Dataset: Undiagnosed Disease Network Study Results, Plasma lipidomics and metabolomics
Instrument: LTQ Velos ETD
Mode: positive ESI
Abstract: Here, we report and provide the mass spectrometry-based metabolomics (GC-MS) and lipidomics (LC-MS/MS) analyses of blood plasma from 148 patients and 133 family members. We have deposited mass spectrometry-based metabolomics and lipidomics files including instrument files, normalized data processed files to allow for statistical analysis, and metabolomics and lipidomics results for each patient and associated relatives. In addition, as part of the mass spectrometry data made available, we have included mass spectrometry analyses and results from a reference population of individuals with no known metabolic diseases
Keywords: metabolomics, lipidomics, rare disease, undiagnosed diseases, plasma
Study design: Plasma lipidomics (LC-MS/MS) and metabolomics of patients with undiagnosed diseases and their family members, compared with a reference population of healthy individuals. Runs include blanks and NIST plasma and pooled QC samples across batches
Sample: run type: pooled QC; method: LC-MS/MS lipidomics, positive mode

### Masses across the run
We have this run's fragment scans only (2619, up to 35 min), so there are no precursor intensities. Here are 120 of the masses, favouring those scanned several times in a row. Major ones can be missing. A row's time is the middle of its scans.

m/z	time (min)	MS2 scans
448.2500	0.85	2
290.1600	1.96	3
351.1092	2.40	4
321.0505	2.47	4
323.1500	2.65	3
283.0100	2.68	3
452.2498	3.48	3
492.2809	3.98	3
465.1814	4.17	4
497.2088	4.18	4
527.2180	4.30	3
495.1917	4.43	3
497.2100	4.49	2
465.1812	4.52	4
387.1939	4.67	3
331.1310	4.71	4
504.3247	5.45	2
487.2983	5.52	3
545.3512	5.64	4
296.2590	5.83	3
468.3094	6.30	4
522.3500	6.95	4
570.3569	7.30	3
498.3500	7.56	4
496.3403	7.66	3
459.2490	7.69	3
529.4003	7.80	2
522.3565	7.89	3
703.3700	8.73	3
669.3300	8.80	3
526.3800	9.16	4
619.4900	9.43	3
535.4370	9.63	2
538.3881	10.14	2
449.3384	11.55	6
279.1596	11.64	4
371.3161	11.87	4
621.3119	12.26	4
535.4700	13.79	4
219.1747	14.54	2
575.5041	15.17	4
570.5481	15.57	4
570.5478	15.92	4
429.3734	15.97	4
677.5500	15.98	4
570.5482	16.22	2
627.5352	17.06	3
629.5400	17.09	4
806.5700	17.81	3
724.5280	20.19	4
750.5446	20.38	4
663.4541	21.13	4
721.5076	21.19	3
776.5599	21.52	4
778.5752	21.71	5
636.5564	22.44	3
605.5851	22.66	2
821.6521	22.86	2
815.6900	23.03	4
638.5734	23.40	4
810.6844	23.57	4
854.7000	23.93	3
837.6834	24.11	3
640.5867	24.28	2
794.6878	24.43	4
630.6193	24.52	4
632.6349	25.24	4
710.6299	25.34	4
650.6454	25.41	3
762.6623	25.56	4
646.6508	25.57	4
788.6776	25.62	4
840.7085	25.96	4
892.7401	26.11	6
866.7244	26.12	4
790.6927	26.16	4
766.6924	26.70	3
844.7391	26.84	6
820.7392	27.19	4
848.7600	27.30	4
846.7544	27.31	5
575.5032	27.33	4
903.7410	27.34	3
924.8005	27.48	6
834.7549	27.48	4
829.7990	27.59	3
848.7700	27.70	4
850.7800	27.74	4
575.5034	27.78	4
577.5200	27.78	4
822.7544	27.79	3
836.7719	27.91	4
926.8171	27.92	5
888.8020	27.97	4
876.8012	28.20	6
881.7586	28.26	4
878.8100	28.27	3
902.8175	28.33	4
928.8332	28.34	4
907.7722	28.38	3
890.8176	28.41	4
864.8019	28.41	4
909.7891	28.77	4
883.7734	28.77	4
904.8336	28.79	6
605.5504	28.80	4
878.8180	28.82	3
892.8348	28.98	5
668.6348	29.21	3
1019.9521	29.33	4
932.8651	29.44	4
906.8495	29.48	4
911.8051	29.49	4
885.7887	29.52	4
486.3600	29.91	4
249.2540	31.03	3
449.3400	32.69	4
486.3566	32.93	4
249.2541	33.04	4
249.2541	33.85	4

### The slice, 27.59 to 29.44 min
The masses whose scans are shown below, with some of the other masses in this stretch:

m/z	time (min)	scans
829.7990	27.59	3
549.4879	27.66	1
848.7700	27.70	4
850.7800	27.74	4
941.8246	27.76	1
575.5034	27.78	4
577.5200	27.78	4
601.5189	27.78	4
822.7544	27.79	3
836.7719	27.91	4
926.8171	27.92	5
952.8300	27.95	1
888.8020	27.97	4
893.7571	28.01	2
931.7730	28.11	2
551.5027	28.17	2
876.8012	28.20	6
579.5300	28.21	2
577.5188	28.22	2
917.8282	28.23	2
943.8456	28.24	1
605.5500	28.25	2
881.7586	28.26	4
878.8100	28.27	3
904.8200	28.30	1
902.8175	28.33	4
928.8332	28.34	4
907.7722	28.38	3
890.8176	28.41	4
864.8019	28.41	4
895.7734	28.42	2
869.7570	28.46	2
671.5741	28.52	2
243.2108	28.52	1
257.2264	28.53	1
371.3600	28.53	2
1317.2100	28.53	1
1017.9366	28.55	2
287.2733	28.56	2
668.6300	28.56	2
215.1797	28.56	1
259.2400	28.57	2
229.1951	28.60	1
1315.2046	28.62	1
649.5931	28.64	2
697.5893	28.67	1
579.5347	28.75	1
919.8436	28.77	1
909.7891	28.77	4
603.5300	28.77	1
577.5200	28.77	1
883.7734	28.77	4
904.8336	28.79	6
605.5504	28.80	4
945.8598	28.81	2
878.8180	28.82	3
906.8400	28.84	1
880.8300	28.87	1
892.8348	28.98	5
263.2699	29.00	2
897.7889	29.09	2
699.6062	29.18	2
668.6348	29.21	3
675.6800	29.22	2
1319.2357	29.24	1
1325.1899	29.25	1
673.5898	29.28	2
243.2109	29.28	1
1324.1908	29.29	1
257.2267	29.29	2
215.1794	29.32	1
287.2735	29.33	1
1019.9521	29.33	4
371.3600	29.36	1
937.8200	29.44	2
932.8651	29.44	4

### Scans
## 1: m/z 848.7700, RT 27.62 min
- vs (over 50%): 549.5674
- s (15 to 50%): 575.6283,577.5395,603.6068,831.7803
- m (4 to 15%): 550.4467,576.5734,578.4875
Ion formula probably C53H102NO6+.

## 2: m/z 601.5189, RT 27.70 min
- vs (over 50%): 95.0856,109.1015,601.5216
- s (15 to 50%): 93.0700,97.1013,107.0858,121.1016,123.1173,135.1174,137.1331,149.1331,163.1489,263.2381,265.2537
Ion C39H69O4+, likely [M+H-H2O]+ of C39H70O5; structure open.
Peak assignments: m/z 93.0700 C7H9+; m/z 95.0856 C7H11+; m/z 97.1013 C7H13+; m/z 107.0858 C8H11+; m/z 109.1015 C8H13+; m/z 121.1016 C9H13+; m/z 123.1173 C9H15+; m/z 135.1174 C10H15+; m/z 137.1331 C10H17+; m/z 149.1331 C11H17+; m/z 163.1489 C12H19+; m/z 263.2381 C18H31O+; m/z 265.2537 C18H33O+; m/z 601.5216 C39H69O4+ precursor

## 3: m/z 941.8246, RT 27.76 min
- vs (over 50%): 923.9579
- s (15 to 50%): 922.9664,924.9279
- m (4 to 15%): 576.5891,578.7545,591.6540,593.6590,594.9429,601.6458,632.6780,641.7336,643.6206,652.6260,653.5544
Ion formula probably C59H109N2O6+. Another ion of the same compound would help confirm this.

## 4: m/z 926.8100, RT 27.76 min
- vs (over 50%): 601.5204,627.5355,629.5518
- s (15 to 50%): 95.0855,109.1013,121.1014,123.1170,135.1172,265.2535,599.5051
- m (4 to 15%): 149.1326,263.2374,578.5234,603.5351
Ion formula probably C59H106NO6+.

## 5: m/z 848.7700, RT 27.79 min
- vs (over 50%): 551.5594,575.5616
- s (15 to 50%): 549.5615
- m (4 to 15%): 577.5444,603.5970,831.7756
The ion is C53H102NO6+. Class: Glycerolipids. A better scan would help confirm this.
Peak assignments: m/z 549.5615 C37H73O2+

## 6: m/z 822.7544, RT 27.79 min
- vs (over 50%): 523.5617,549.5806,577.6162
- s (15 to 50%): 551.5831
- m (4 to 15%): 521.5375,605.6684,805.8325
Ion formula probably C51H100NO6+. A better scan would help confirm this.

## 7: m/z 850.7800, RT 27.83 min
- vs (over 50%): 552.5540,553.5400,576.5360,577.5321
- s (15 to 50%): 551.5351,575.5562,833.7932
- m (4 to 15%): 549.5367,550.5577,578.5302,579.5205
Ion formula probably C53H102NO6+. What was isolated is the M+2 isotope of that ion.

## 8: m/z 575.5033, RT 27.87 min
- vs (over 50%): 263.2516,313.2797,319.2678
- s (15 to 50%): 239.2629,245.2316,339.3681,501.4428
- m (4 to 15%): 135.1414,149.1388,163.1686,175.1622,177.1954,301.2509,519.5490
Ion formula probably C37H67O4+. A better scan would help confirm this.

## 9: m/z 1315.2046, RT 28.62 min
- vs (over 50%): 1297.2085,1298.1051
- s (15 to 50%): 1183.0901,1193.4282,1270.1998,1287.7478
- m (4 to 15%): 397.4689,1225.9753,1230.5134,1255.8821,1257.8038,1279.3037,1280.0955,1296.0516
Ion formula probably C90H156NO4+. Another ion of the same compound would help confirm this.

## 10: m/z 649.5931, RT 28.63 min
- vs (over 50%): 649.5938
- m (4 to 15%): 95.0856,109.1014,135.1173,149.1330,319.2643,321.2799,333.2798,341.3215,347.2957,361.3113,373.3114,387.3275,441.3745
A weak lead: CE 18:2, C45H76O2, [M+H]+.
Peak assignments: m/z 95.0856 C7H11+; m/z 109.1014 C8H13+; m/z 135.1173 C10H15+; m/z 149.1330 C11H17+; m/z 319.2643 C21H35O2+; m/z 321.2799 C21H37O2+; m/z 333.2798 C22H37O2+; m/z 341.3215 C25H41+; m/z 347.2957 C23H39O2+; m/z 361.3113 C24H41O2+; m/z 373.3114 C25H41O2+; m/z 387.3275 C26H43O2+; m/z 441.3745 C30H49O2+; m/z 649.5938 C45H77O2+ precursor

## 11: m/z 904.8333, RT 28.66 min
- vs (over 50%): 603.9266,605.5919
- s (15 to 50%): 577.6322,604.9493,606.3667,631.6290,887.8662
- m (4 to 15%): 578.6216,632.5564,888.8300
The ion is C57H110NO6+. A better scan would help confirm this.

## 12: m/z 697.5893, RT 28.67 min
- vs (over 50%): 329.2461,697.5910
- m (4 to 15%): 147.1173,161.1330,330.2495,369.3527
Ion C47H78NaO2+, likely [M+Na]+ of C47H78O2; structure open. Class: Steroids and steroid derivatives.
Peak assignments: m/z 147.1173 C11H15+; m/z 161.1330 C12H17+; m/z 329.2461 C20H34NaO2+; m/z 369.3527 C27H45+; m/z 697.5910 C47H78NaO2+ precursor

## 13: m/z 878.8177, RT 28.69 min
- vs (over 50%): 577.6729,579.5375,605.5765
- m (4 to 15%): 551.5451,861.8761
The ion is C55H108NO6+.
Peak assignments: m/z 579.5375 C37H71O4+

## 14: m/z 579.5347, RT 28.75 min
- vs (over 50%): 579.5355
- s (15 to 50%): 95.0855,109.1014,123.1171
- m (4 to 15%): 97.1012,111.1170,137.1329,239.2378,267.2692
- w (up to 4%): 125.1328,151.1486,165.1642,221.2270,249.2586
Ion formula probably C37H71O4+.
Peak assignments: m/z 95.0855 C7H11+; m/z 97.1012 C7H13+; m/z 109.1014 C8H13+; m/z 111.1170 C8H15+; m/z 123.1171 C9H15+; m/z 125.1328 C9H17+; m/z 137.1329 C10H17+; m/z 151.1486 C11H19+; m/z 165.1642 C12H21+; m/z 221.2270 C16H29+; m/z 239.2378 C16H31O+; m/z 249.2586 C18H33+; m/z 267.2692 C18H35O+; m/z 579.5355 C37H71O4+ precursor

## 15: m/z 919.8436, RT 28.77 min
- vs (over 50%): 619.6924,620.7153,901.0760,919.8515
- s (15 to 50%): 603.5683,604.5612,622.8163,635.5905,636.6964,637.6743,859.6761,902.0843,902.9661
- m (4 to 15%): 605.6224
Ion formula probably C57H111N2O6+. Another ion of the same compound would help confirm this.

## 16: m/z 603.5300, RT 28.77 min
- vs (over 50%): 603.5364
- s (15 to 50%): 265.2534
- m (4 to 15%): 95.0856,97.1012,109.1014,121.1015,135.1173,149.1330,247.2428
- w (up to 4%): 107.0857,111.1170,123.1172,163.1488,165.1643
Low-mass fragments fit 165.1643 C12H21+, 163.1488 C12H19+, 149.1330 C11H17+, 135.1173 C10H15+, 123.1172 C9H15+, 121.1015 C9H13+, 111.1170 C8H15+, 109.1014 C8H13+, 107.0857 C8H11+, 97.1012 C7H13+, 95.0856 C7H11+.

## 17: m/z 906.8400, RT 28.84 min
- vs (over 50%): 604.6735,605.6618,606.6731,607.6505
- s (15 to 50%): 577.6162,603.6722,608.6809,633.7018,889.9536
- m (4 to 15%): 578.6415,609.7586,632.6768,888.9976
Ion formula probably C57H110NO6+. What was isolated is the M+2 isotope of that ion.

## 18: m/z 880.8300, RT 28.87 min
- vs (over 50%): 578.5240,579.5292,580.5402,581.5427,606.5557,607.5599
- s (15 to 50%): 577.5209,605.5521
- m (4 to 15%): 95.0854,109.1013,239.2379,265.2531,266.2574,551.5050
Ion formula probably C55H108NO6+. What was isolated is the M+2 isotope of that ion.

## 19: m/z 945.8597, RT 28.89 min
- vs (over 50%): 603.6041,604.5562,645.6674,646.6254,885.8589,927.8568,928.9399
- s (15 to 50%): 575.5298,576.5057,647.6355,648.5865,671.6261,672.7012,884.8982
Ion formula probably C59H113N2O6+. Another ion of the same compound would help confirm this.

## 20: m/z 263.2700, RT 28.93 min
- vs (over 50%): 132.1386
Ion formula probably C14H35N2O2+.
Peak assignments: m/z 132.1386 C7H18NO+

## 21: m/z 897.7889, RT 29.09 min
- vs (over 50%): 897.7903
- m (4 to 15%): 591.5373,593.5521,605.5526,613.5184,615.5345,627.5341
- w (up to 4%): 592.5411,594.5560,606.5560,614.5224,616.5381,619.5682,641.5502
Ion C56H106NaO6+, likely [M+Na]+ of C56H106O6; structure open. Class: Glycerolipids.
Peak assignments: m/z 591.5373 C38H71O4+; m/z 613.5184 C38H70NaO4+; m/z 627.5341 C39H72NaO4+; m/z 641.5502 C40H74NaO4+; m/z 897.7903 C56H106NaO6+ precursor

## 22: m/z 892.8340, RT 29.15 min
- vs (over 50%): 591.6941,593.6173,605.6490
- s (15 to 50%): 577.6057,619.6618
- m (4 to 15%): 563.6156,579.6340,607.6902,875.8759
Ion formula probably C56H110NO6+.

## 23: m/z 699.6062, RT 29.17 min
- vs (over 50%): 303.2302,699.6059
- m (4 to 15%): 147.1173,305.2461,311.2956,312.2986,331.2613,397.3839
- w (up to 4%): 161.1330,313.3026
[M+Na]+ of C47H80O2; a weak lead is SE 29:1/18:2, CCCCCC=CCC=CCCCCCCCC(=O)OC1CCC2(C)C(=CCC3C2CCC2(C)C(C(C)CCC(CC)C(C)C)CCC32)C1 or something close to it. Class: Steroids and steroid derivatives.
Peak assignments: m/z 147.1173 C11H15+; m/z 161.1330 C12H17+; m/z 303.2302 C18H32NaO2+; m/z 305.2461 C18H34NaO2+; m/z 311.2956 C20H39O2+; m/z 331.2613 C20H36NaO2+; m/z 397.3839 C29H49+; m/z 699.6059 C47H80NaO2+ precursor

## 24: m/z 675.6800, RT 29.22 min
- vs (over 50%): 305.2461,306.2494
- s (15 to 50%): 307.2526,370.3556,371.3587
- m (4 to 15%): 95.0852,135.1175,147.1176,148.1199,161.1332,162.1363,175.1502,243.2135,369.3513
Low-mass fragments fit 161.1332 C12H17+, 147.1176 C11H15+, 135.1175 C10H15+, 95.0852 C7H11+.

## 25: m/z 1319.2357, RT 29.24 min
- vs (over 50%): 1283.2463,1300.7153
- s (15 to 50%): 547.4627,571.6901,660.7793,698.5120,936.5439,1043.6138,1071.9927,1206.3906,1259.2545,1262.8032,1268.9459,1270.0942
The ion is C90H160NO4+. Another ion of the same compound would help confirm this.

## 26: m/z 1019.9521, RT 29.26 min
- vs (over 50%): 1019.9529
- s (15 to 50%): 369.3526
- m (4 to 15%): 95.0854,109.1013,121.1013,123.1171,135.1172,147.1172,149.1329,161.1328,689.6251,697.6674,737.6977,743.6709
Ion formula probably C72H123O2+.
Candidates for C72H122O2 [M+H]+, with the chance of each: CC(C)CCCC(C)C1CCC2C3CC=C4CC(CCCCCCCCC=CCCCCCCCC(=O)OC5CCC6(C)C(=CCC7C6CCC6(C)C(C(C)CCCC(C)C)CCC76)C5)CCC4(C)C3CCC12C, p=0.40; other, p=0.60
Peak assignments: m/z 95.0854 C7H11+; m/z 109.1013 C8H13+; m/z 121.1013 C9H13+; m/z 123.1171 C9H15+; m/z 135.1172 C10H15+; m/z 147.1172 C11H15+; m/z 149.1329 C11H17+; m/z 161.1328 C12H17+; m/z 369.3526 C27H45+; m/z 689.6251 C48H81O2+; m/z 697.6674 C51H85+; m/z 737.6977 C54H89+; m/z 743.6709 C52H87O2+; m/z 1019.9529 C72H123O2+ precursor

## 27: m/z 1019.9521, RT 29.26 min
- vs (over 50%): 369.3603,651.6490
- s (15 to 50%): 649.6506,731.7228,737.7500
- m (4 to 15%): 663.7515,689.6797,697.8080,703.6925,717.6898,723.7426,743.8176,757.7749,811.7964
Ion formula probably C72H123O2+. A better scan would help confirm this. Some main peaks are unassigned, so the spectrum may be mixed.

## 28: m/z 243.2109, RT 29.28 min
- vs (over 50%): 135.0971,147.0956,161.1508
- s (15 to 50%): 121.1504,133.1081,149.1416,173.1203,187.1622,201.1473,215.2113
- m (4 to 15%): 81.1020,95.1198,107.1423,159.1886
The ion is C18H27+. A better scan would help confirm this. Some main peaks are unassigned, so the spectrum may be mixed.

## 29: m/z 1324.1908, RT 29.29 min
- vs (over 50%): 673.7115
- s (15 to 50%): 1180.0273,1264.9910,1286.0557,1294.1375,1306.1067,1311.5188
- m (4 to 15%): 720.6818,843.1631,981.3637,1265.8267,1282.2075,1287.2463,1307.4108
Ion formula probably C90H156NaO4+. Another ion of the same compound would help confirm this.

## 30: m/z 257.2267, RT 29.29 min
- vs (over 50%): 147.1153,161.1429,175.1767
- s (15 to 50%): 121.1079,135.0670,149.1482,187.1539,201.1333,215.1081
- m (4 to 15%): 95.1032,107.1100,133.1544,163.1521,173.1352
The ion is C19H29+. A better scan would help confirm this. Some main peaks are unassigned, so the spectrum may be mixed.

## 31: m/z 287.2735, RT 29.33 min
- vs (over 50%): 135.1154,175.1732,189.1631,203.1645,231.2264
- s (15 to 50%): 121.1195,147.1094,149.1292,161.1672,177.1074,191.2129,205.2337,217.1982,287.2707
The ion is C21H35+. A better scan would help confirm this. Some main peaks are unassigned, so the spectrum may be mixed.

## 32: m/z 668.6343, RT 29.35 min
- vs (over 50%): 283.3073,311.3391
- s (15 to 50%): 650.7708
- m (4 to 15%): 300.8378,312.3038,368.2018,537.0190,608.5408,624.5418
Ion formula probably C45H82NO2+. A better scan would help confirm this. Some main peaks are unassigned, so the spectrum may be mixed.

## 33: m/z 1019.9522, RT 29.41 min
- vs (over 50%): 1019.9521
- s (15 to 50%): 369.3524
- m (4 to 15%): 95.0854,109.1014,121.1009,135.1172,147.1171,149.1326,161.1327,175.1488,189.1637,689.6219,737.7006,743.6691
Ion C72H123O2+, likely [M+H]+ of C72H122O2; structure open. A better scan would help confirm this.
Candidates for C72H122O2 [M+H]+, with the chance of each: CC(C)CCCC(C)C1CCC2C3CC=C4CC(CCCCCCCCC=CCCCCCCCC(=O)OC5CCC6(C)C(=CCC7C6CCC6(C)C(C(C)CCCC(C)C)CCC76)C5)CCC4(C)C3CCC12C, p=0.25; other, p=0.75
Peak assignments: m/z 95.0854 C7H11+; m/z 109.1014 C8H13+; m/z 121.1009 C9H13+; m/z 135.1172 C10H15+; m/z 147.1171 C11H15+; m/z 149.1326 C11H17+; m/z 161.1327 C12H17+; m/z 175.1488 C13H19+; m/z 189.1637 C14H21+; m/z 369.3524 C27H45+; m/z 689.6219 C48H81O2+; m/z 737.7006 C54H89+; m/z 743.6691 C52H87O2+; m/z 1019.9521 C72H123O2+ precursor

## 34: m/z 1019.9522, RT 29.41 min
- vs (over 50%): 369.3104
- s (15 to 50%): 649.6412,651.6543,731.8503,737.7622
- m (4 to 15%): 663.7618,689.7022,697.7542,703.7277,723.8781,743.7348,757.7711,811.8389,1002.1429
Ion formula probably C72H123O2+. A better scan would help confirm this. Some main peaks are unassigned, so the spectrum may be mixed.

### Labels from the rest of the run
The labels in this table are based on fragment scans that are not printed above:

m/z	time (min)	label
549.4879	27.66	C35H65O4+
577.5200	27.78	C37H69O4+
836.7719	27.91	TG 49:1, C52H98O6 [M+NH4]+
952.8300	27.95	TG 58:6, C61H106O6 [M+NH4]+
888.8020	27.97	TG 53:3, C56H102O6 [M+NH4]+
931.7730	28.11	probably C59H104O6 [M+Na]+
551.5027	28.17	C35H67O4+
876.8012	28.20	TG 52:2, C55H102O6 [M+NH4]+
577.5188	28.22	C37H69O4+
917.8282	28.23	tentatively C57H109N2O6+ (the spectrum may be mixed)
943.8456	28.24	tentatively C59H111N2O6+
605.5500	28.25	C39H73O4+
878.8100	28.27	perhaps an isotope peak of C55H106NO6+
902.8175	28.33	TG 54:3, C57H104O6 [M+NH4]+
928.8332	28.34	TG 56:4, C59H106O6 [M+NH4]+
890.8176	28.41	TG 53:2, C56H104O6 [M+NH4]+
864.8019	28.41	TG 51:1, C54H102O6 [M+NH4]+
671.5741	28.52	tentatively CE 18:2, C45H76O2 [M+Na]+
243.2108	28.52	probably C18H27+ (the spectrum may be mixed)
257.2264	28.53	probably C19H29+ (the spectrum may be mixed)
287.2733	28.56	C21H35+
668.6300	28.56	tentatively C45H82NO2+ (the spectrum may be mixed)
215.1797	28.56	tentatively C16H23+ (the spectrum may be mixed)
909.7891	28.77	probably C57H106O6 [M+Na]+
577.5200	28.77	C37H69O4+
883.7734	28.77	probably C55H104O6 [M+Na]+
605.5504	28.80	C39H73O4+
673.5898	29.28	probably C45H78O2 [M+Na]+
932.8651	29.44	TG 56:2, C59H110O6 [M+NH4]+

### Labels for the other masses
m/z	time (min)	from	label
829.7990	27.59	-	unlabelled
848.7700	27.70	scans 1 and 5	tentatively C53H102NO6+
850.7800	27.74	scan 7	perhaps an isotope peak of C53H102NO6+
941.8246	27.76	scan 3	tentatively C59H109N2O6+
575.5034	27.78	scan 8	tentatively C37H67O4+
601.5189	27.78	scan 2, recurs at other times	probably C39H70O5 [M+H-H2O]+ (perhaps background, or a peak's tail)
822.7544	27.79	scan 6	tentatively C51H100NO6+
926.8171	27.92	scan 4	perhaps an isotope peak of C59H106NO6+
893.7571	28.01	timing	probably [M+Na]+ of the molecule that gives 888.8020 (TG 53:3)
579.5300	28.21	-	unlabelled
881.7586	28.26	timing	probably [M+Na]+ of the molecule that gives 876.8012 (TG 52:2)
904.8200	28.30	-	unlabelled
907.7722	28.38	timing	probably [M+Na]+ of the molecule that gives 902.8175 (TG 54:3)
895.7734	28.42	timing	probably [M+Na]+ of the molecule that gives 890.8176 (TG 53:2)
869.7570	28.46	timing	probably [M+Na]+ of the molecule that gives 864.8019 (TG 51:1)
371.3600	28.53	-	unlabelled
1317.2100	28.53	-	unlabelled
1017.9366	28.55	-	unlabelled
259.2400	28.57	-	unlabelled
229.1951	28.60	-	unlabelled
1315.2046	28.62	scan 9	tentatively C90H156NO4+
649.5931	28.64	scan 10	tentatively CE 18:2, C45H76O2 [M+H]+
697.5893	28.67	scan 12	probably C47H78O2 [M+Na]+
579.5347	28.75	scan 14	tentatively C37H71O4+
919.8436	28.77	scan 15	tentatively C57H111N2O6+
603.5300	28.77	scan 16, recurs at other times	unlabelled (perhaps background, or a peak's tail)
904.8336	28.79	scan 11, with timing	probably [M+NH4]+ of the molecule that gives 909.7891 (C57H106O6)
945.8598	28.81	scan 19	tentatively C59H113N2O6+
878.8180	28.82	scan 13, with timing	probably [M+NH4]+ of the molecule that gives 883.7734 (C55H104O6)
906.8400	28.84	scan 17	perhaps an isotope peak of C57H110NO6+
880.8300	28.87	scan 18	perhaps an isotope peak of C55H108NO6+
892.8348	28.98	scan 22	tentatively C56H110NO6+
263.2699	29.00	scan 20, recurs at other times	tentatively C14H35N2O2+ (perhaps background, or a peak's tail)
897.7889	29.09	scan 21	probably C56H106O6 [M+Na]+
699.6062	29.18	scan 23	tentatively SE 29:1/18:2 or an isomer, C47H80O2 [M+Na]+
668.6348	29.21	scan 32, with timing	probably [M+NH4]+ of the molecule that gives 673.5898 (C45H78O2)
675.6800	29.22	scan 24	unlabelled
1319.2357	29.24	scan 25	probably C90H160NO4+
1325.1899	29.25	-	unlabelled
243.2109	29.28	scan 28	probably C18H27+ (the spectrum may be mixed)
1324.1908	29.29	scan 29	tentatively C90H156NaO4+
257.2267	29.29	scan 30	probably C19H29+ (the spectrum may be mixed)
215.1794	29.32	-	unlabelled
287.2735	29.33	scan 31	probably C21H35+ (the spectrum may be mixed)
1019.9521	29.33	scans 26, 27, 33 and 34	probably C72H122O2 [M+H]+
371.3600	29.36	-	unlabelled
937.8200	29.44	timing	probably [M+Na]+ of the molecule that gives 932.8651 (TG 56:2)

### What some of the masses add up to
- At 27.97 min, 2 masses probably come from one molecule, TG 53:3 (C56H102O6): 888.8020 [M+NH4]+ and 893.7571 [M+Na]+.
- At 28.20 min, 2 masses probably come from one molecule, TG 52:2 (C55H102O6): 876.8012 [M+NH4]+ and 881.7586 [M+Na]+.
- At 28.33 min, 2 masses probably come from one molecule, TG 54:3 (C57H104O6): 902.8175 [M+NH4]+ and 907.7722 [M+Na]+.
- At 28.41 min, 2 masses probably come from one molecule, TG 53:2 (C56H104O6): 890.8176 [M+NH4]+ and 895.7734 [M+Na]+.
- At 28.41 min, 2 masses probably come from one molecule, TG 51:1 (C54H102O6): 864.8019 [M+NH4]+ and 869.7570 [M+Na]+.
- At 28.77 min, 2 masses probably come from one molecule, C57H106O6: 909.7891 [M+Na]+ and 904.8336 [M+NH4]+.
- At 28.77 min, 2 masses probably come from one molecule, C55H104O6: 883.7734 [M+Na]+ and 878.8180 [M+NH4]+.
- At 29.28 min, 2 masses probably come from one molecule, C45H78O2: 673.5898 [M+Na]+ and 668.6348 [M+NH4]+.
- At 29.44 min, 2 masses probably come from one molecule, TG 56:2 (C59H110O6): 932.8651 [M+NH4]+ and 937.8200 [M+Na]+.